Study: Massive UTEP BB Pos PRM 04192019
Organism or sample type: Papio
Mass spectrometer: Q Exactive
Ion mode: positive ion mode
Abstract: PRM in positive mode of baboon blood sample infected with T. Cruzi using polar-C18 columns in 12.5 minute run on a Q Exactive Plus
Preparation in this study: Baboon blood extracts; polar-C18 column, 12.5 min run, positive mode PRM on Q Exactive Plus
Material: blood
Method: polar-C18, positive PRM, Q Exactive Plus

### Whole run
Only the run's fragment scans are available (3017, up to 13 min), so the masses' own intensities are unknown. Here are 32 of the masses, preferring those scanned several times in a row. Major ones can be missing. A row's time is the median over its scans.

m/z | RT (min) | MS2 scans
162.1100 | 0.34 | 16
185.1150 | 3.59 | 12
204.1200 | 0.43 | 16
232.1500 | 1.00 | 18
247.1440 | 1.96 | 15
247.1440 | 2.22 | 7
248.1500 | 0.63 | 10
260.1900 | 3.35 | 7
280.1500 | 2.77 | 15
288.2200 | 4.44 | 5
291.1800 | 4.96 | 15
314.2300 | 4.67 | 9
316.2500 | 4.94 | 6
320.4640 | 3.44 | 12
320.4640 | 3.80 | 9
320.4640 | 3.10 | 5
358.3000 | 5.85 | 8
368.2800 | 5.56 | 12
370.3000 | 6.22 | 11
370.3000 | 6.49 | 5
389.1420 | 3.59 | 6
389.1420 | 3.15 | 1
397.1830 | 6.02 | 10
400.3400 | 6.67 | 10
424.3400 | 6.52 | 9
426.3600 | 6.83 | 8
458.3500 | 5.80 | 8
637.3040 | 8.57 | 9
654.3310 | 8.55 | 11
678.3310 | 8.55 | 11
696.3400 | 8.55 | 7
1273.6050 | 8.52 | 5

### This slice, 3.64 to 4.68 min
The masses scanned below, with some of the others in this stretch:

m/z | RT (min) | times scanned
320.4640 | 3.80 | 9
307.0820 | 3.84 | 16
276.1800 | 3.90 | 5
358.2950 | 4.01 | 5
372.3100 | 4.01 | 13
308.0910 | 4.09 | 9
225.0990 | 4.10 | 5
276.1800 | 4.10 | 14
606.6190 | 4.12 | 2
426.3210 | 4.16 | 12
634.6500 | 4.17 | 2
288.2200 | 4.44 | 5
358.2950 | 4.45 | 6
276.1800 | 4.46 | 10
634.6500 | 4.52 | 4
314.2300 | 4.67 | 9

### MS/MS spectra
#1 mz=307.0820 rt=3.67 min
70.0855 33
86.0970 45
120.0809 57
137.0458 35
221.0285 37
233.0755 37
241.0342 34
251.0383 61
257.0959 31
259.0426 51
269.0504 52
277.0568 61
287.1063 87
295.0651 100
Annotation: Ion formula probably C16H11N4O3+. The call may need more than this one scan. Some main peaks are unassigned, so the spectrum may be mixed.

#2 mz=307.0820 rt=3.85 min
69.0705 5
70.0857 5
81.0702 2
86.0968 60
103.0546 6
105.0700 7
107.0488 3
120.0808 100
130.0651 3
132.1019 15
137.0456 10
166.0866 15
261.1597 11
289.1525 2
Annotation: Ion formula probably C16H11N4O3+. The call may need more than this one scan.

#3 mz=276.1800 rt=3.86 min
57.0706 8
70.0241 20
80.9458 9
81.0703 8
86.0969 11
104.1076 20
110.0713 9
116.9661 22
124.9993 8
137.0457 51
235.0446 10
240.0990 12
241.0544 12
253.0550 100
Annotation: Low-mass fragments fit 104.1076 C5H14NO+, 86.0969 C5H12N+, 81.0703 C6H9+, 57.0706 C4H9+. Often a marker: 104.1076 (choline); isomers are possible. No confident formula. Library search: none.

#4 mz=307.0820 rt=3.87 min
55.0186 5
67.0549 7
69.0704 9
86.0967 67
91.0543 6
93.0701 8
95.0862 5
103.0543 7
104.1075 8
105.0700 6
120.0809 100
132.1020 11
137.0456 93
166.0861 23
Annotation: Ion formula probably C16H11N4O3+. The call may need more than this one scan.

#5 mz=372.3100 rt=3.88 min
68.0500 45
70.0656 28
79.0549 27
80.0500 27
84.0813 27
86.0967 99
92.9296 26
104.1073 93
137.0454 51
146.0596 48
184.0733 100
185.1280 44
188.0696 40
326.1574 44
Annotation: Low-mass fragments fit 104.1073 C5H14NO+, 86.0967 C5H12N+, 84.0813 C5H10N+, 80.0500 C5H6N+, 79.0549 C6H7+, 70.0656 C4H8N+, 68.0500 C4H6N+. Often a marker: 104.1073 (choline), 84.0813 (lysine or pipecolate immonium), 70.0656 (proline immonium); isomers are possible. No confident formula. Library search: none.

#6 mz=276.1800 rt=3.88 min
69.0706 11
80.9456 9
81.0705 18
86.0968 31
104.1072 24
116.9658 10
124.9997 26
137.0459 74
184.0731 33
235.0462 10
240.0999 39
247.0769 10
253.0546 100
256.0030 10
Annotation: Low-mass fragments fit 104.1072 C5H14NO+, 86.0968 C5H12N+, 81.0705 C6H9+, 69.0706 C5H9+. Often a marker: 104.1072 (choline); isomers are possible. No confident formula. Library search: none.

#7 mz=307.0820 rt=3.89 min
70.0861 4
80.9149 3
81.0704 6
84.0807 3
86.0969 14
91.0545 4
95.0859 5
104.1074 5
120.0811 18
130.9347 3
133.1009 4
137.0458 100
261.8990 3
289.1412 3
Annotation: Ion formula probably C16H11N4O3+. The call may need more than this one scan. (p = 0.53).
Annotated peaks:
m/z 137.0458 C5H5N4O+

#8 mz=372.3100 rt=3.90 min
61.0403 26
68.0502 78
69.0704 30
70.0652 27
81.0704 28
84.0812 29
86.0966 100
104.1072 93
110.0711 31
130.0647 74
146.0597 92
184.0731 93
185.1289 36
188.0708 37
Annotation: Low-mass fragments fit 104.1072 C5H14NO+, 86.0966 C5H12N+, 84.0812 C5H10N+, 81.0704 C6H9+, 70.0652 C4H8N+, 69.0704 C5H9+, 68.0502 C4H6N+. Often a marker: 104.1072 (choline), 84.0812 (lysine or pipecolate immonium), 70.0652 (proline immonium); isomers are possible. No confident formula. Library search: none.

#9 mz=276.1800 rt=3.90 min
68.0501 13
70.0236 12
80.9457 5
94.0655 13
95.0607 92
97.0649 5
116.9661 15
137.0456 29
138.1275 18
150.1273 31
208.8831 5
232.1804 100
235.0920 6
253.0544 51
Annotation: Low-mass fragments fit 95.0607 C5H7N2+, 94.0655 C6H8N+, 68.0501 C4H6N+. No confident formula. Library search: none.

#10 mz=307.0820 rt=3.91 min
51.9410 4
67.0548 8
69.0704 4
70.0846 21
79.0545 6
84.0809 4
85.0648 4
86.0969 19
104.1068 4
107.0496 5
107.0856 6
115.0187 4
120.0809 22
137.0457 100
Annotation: Low-mass fragments fit 120.0809 C8H10N+, 86.0969 C5H12N+, 79.0545 C6H7+, 67.0548 C5H7+. Often a marker: 120.0809 (phenylalanine immonium), 86.0969 (leucine or isoleucine immonium); isomers are possible. No confident formula. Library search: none.

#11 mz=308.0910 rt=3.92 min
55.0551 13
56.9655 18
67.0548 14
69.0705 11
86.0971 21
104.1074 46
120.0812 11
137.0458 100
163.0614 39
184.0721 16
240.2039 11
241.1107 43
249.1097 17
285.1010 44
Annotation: Low-mass fragments fit 120.0812 C8H10N+, 104.1074 C5H14NO+, 86.0971 C5H12N+, 69.0705 C5H9+, 67.0548 C5H7+, 55.0551 C4H7+. Often a marker: 104.1074 (choline); isomers are possible. No confident formula. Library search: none.

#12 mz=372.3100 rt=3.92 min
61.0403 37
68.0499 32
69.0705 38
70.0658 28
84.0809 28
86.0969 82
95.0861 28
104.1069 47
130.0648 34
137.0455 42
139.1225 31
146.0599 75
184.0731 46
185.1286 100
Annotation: Low-mass fragments fit 104.1069 C5H14NO+, 95.0861 C7H11+, 86.0969 C5H12N+, 84.0809 C5H10N+, 70.0658 C4H8N+, 69.0705 C5H9+, 68.0499 C4H6N+. Often a marker: 104.1069 (choline), 84.0809 (lysine or pipecolate immonium), 70.0658 (proline immonium); isomers are possible. No confident formula. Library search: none.

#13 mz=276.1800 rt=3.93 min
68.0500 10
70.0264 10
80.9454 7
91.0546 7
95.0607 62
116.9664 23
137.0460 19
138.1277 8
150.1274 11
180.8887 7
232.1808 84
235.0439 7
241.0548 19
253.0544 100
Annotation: Low-mass fragments fit 95.0607 C5H7N2+, 91.0546 C7H7+, 68.0500 C4H6N+. No confident formula. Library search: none.

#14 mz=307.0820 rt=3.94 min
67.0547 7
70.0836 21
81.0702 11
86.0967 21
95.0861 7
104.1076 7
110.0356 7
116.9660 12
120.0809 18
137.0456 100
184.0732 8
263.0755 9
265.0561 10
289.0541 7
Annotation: Low-mass fragments fit 120.0809 C8H10N+, 104.1076 C5H14NO+, 95.0861 C7H11+, 86.0967 C5H12N+, 81.0702 C6H9+, 67.0547 C5H7+. Often a marker: 120.0809 (phenylalanine immonium); isomers are possible. No confident formula. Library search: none.

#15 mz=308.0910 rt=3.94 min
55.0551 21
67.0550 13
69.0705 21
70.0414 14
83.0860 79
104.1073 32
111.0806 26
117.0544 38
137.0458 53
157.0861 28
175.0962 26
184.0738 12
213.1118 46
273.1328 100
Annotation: Low-mass fragments fit 117.0544 C5H9O3+, 104.1073 C5H14NO+, 83.0860 C6H11+, 69.0705 C5H9+, 67.0550 C5H7+, 55.0551 C4H7+. Often a marker: 104.1073 (choline); isomers are possible. No confident formula. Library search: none.

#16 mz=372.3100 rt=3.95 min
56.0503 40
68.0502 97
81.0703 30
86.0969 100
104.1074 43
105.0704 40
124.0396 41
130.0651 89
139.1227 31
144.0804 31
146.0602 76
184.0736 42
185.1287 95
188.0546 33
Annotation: Low-mass fragments fit 105.0704 C8H9+, 104.1074 C5H14NO+, 86.0969 C5H12N+, 81.0703 C6H9+, 68.0502 C4H6N+, 56.0503 C3H6N+. Often a marker: 104.1074 (choline); isomers are possible. No confident formula. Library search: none.

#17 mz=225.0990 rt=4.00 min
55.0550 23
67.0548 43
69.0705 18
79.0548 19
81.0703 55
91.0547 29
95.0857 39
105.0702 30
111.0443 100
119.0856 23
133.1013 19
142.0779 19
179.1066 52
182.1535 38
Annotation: Low-mass fragments fit 133.1013 C10H13+, 119.0856 C9H11+, 105.0702 C8H9+, 95.0857 C7H11+, 91.0547 C7H7+, 81.0703 C6H9+, 79.0548 C6H7+, 69.0705 C5H9+, 67.0548 C5H7+, 55.0550 C4H7+. Often a marker: 91.0547 (benzyl or tropylium); isomers are possible. No confident formula. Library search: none.

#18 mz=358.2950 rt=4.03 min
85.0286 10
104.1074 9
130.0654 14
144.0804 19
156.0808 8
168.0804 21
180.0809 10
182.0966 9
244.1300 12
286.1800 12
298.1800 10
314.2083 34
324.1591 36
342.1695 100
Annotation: Ion formula probably C20H40NO4+. A better scan would help confirm this. Some main peaks are unassigned, so the spectrum may be mixed.

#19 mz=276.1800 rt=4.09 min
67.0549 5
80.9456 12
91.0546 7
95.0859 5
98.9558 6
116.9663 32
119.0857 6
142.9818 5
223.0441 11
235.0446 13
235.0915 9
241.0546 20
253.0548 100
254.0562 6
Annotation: Ion formula probably C13H26NO5+. The call may need more than this one scan. Some main peaks are unassigned, so the spectrum may be mixed.

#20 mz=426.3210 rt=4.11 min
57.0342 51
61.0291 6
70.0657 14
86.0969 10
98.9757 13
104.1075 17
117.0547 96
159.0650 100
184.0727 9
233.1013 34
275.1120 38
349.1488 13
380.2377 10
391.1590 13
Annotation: Low-mass fragments fit 117.0547 C5H9O3+, 104.1075 C5H14NO+, 86.0969 C5H12N+, 70.0657 C4H8N+, 61.0291 C2H5O2+, 57.0342 C3H5O+. Often a marker: 104.1075 (choline); isomers are possible. Tentative formulas, best first: C24H44NO5+ 0.50. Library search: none.

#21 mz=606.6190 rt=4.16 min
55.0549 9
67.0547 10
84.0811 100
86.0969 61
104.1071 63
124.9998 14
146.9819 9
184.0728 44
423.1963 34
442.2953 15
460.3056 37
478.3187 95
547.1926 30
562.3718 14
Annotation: Low-mass fragments fit 104.1071 C5H14NO+, 86.0969 C5H12N+, 84.0811 C5H10N+, 67.0547 C5H7+, 55.0549 C4H7+. Often a marker: 104.1071 (choline), 84.0811 (lysine or pipecolate immonium); isomers are possible. No confident formula. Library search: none.

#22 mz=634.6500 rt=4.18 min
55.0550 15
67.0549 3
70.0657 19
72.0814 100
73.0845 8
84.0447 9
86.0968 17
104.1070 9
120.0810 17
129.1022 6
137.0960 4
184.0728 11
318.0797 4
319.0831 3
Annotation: Tentative formulas, best first: C42H84NO2+ 0.70. Assuming C42H84NO2+: assigned ions: 120.0810 C8H10N+, 104.1070 C5H14NO+, 86.0968 C5H12N+, 84.0447 C4H6NO+, 72.0814 C4H10N+, 70.0657 C4H8N+, 55.0550 C4H7+. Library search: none.

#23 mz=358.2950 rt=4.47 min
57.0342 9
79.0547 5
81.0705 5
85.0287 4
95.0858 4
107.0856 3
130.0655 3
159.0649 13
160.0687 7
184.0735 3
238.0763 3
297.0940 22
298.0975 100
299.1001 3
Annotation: Ion formula probably C20H40NO4+. A better scan would help confirm this.

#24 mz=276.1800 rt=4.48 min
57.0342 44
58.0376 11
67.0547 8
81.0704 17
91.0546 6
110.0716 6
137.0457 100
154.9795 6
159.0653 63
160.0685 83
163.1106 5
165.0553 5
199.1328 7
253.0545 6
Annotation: Low-mass fragments fit 91.0546 C7H7+, 81.0704 C6H9+, 67.0547 C5H7+, 57.0342 C3H5O+. No confident formula. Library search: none.

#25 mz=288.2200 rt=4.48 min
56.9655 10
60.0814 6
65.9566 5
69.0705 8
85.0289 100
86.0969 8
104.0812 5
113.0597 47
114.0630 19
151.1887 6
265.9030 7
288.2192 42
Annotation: Ion formula probably C15H30NO4+. (p = 0.80).
Annotated peaks:
m/z 288.2192 C15H30NO4+ precursor
m/z 113.0597 C6H9O2+
m/z 86.0969 C5H12N+
m/z 85.0289 C4H5O2+
m/z 69.0705 C5H9+
m/z 60.0814 C3H10N+

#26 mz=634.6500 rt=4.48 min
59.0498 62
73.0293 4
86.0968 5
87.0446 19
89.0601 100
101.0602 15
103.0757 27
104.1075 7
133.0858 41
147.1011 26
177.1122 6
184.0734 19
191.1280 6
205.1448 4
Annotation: Low-mass fragments fit 104.1075 C5H14NO+, 89.0601 C4H9O2+, 87.0446 C4H7O2+, 86.0968 C5H12N+, 59.0498 C3H7O+. Often a marker: 89.0601 (polyethylene glycol unit); isomers are possible. No confident formula. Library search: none.

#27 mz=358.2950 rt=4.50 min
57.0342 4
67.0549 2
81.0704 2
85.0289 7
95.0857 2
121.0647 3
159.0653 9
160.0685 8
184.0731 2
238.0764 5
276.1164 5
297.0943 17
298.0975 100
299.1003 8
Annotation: Ion formula probably C20H40NO4+. A better scan would help confirm this.

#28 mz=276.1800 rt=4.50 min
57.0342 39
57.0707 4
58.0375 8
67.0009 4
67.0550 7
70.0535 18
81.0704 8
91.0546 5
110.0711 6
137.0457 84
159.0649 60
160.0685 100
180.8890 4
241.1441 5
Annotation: Low-mass fragments fit 91.0546 C7H7+, 81.0704 C6H9+, 67.0550 C5H7+, 57.0342 C3H5O+. No confident formula. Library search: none.

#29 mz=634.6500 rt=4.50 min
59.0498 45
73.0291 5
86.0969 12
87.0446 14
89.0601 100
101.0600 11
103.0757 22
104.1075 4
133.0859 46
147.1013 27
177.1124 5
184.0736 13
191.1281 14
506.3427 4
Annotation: Low-mass fragments fit 89.0601 C4H9O2+, 87.0446 C4H7O2+, 86.0969 C5H12N+, 59.0498 C3H7O+. Often a marker: 89.0601 (polyethylene glycol unit); isomers are possible. No confident formula. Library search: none.

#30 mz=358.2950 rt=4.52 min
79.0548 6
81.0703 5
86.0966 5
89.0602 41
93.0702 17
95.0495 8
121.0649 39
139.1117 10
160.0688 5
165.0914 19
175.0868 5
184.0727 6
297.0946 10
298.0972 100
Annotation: Composition C20H40NO4+; not identified further. A better scan would help confirm this. (p = 0.98).
Annotated peaks:
m/z 165.0914 C10H13O2+
m/z 139.1117 C9H15O+
m/z 121.0649 C8H9O+
m/z 95.0495 C6H7O+
m/z 93.0702 C7H9+
m/z 86.0966 C5H12N+
m/z 81.0703 C6H9+
m/z 79.0548 C6H7+

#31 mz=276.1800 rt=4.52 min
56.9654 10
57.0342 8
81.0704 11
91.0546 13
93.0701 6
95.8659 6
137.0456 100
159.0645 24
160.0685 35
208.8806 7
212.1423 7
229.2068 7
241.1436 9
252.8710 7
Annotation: Low-mass fragments fit 93.0701 C7H9+, 91.0546 C7H7+, 81.0704 C6H9+, 57.0342 C3H5O+. No confident formula. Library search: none.

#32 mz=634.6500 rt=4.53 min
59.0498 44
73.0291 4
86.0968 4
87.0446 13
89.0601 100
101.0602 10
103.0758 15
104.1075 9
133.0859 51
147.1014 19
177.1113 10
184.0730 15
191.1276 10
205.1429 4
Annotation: Low-mass fragments fit 104.1075 C5H14NO+, 89.0601 C4H9O2+, 87.0446 C4H7O2+, 59.0498 C3H7O+. Often a marker: 89.0601 (polyethylene glycol unit); isomers are possible. No confident formula. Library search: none.

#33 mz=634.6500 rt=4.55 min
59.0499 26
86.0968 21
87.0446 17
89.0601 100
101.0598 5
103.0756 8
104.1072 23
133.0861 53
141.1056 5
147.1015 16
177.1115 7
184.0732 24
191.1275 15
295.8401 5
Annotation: Low-mass fragments fit 104.1072 C5H14NO+, 89.0601 C4H9O2+, 87.0446 C4H7O2+, 86.0968 C5H12N+, 59.0499 C3H7O+. Often a marker: 104.1072 (choline), 89.0601 (polyethylene glycol unit); isomers are possible. No confident formula. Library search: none.

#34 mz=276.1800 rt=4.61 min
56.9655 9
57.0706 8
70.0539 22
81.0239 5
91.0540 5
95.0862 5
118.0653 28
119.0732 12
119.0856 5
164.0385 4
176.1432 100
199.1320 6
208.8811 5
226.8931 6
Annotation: Ion formula probably C13H26NO5+. A better scan would help confirm this. (p = 0.81).
Annotated peaks:
m/z 199.1320 C11H19O3+ (loss of C2H7NO2)
m/z 176.1432 C12H18N+
m/z 119.0856 C9H11+
m/z 118.0653 C8H8N+
m/z 95.0862 C7H11+
m/z 91.0540 C7H7+
m/z 57.0706 C4H9+

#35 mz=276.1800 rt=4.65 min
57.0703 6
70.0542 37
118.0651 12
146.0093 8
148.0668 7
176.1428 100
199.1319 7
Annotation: Ion formula probably C13H26NO5+. A better scan would help confirm this. (p = 0.83).
Annotated peaks:
m/z 199.1319 C11H19O3+ (loss of C2H7NO2)
m/z 176.1428 C12H18N+
m/z 118.0651 C8H8N+
m/z 57.0703 C4H9+

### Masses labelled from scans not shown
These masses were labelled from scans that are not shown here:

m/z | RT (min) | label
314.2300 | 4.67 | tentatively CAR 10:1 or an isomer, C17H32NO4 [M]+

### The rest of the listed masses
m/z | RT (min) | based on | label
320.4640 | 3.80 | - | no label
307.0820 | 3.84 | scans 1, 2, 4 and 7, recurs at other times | tentatively C16H11N4O3+ (the spectrum may be mixed) (perhaps background, or a peak's tail)
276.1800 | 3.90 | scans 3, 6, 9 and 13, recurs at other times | no label (perhaps background, or a peak's tail)
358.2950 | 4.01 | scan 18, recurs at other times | tentatively C20H40NO4+ (the spectrum may be mixed) (perhaps background, or a peak's tail)
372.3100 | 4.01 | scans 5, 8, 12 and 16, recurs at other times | no label (perhaps background, or a peak's tail)
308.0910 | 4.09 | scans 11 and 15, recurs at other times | no label (perhaps background, or a peak's tail)
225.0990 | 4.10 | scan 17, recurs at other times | no label (perhaps background, or a peak's tail)
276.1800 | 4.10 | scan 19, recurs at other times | tentatively C13H26NO5+ (the spectrum may be mixed) (perhaps background, or a peak's tail)
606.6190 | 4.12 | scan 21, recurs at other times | no label (perhaps background, or a peak's tail)
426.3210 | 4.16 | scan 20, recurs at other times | no label (perhaps background, or a peak's tail)
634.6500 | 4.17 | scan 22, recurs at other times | no label (perhaps background, or a peak's tail)
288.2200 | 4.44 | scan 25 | tentatively C15H30NO4+
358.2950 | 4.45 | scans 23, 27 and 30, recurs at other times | tentatively C20H40NO4+ (perhaps background, or a peak's tail)
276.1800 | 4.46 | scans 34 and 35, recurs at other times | tentatively C13H26NO5+ (perhaps background, or a peak's tail)
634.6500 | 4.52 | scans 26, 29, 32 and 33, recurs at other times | no label (perhaps background, or a peak's tail)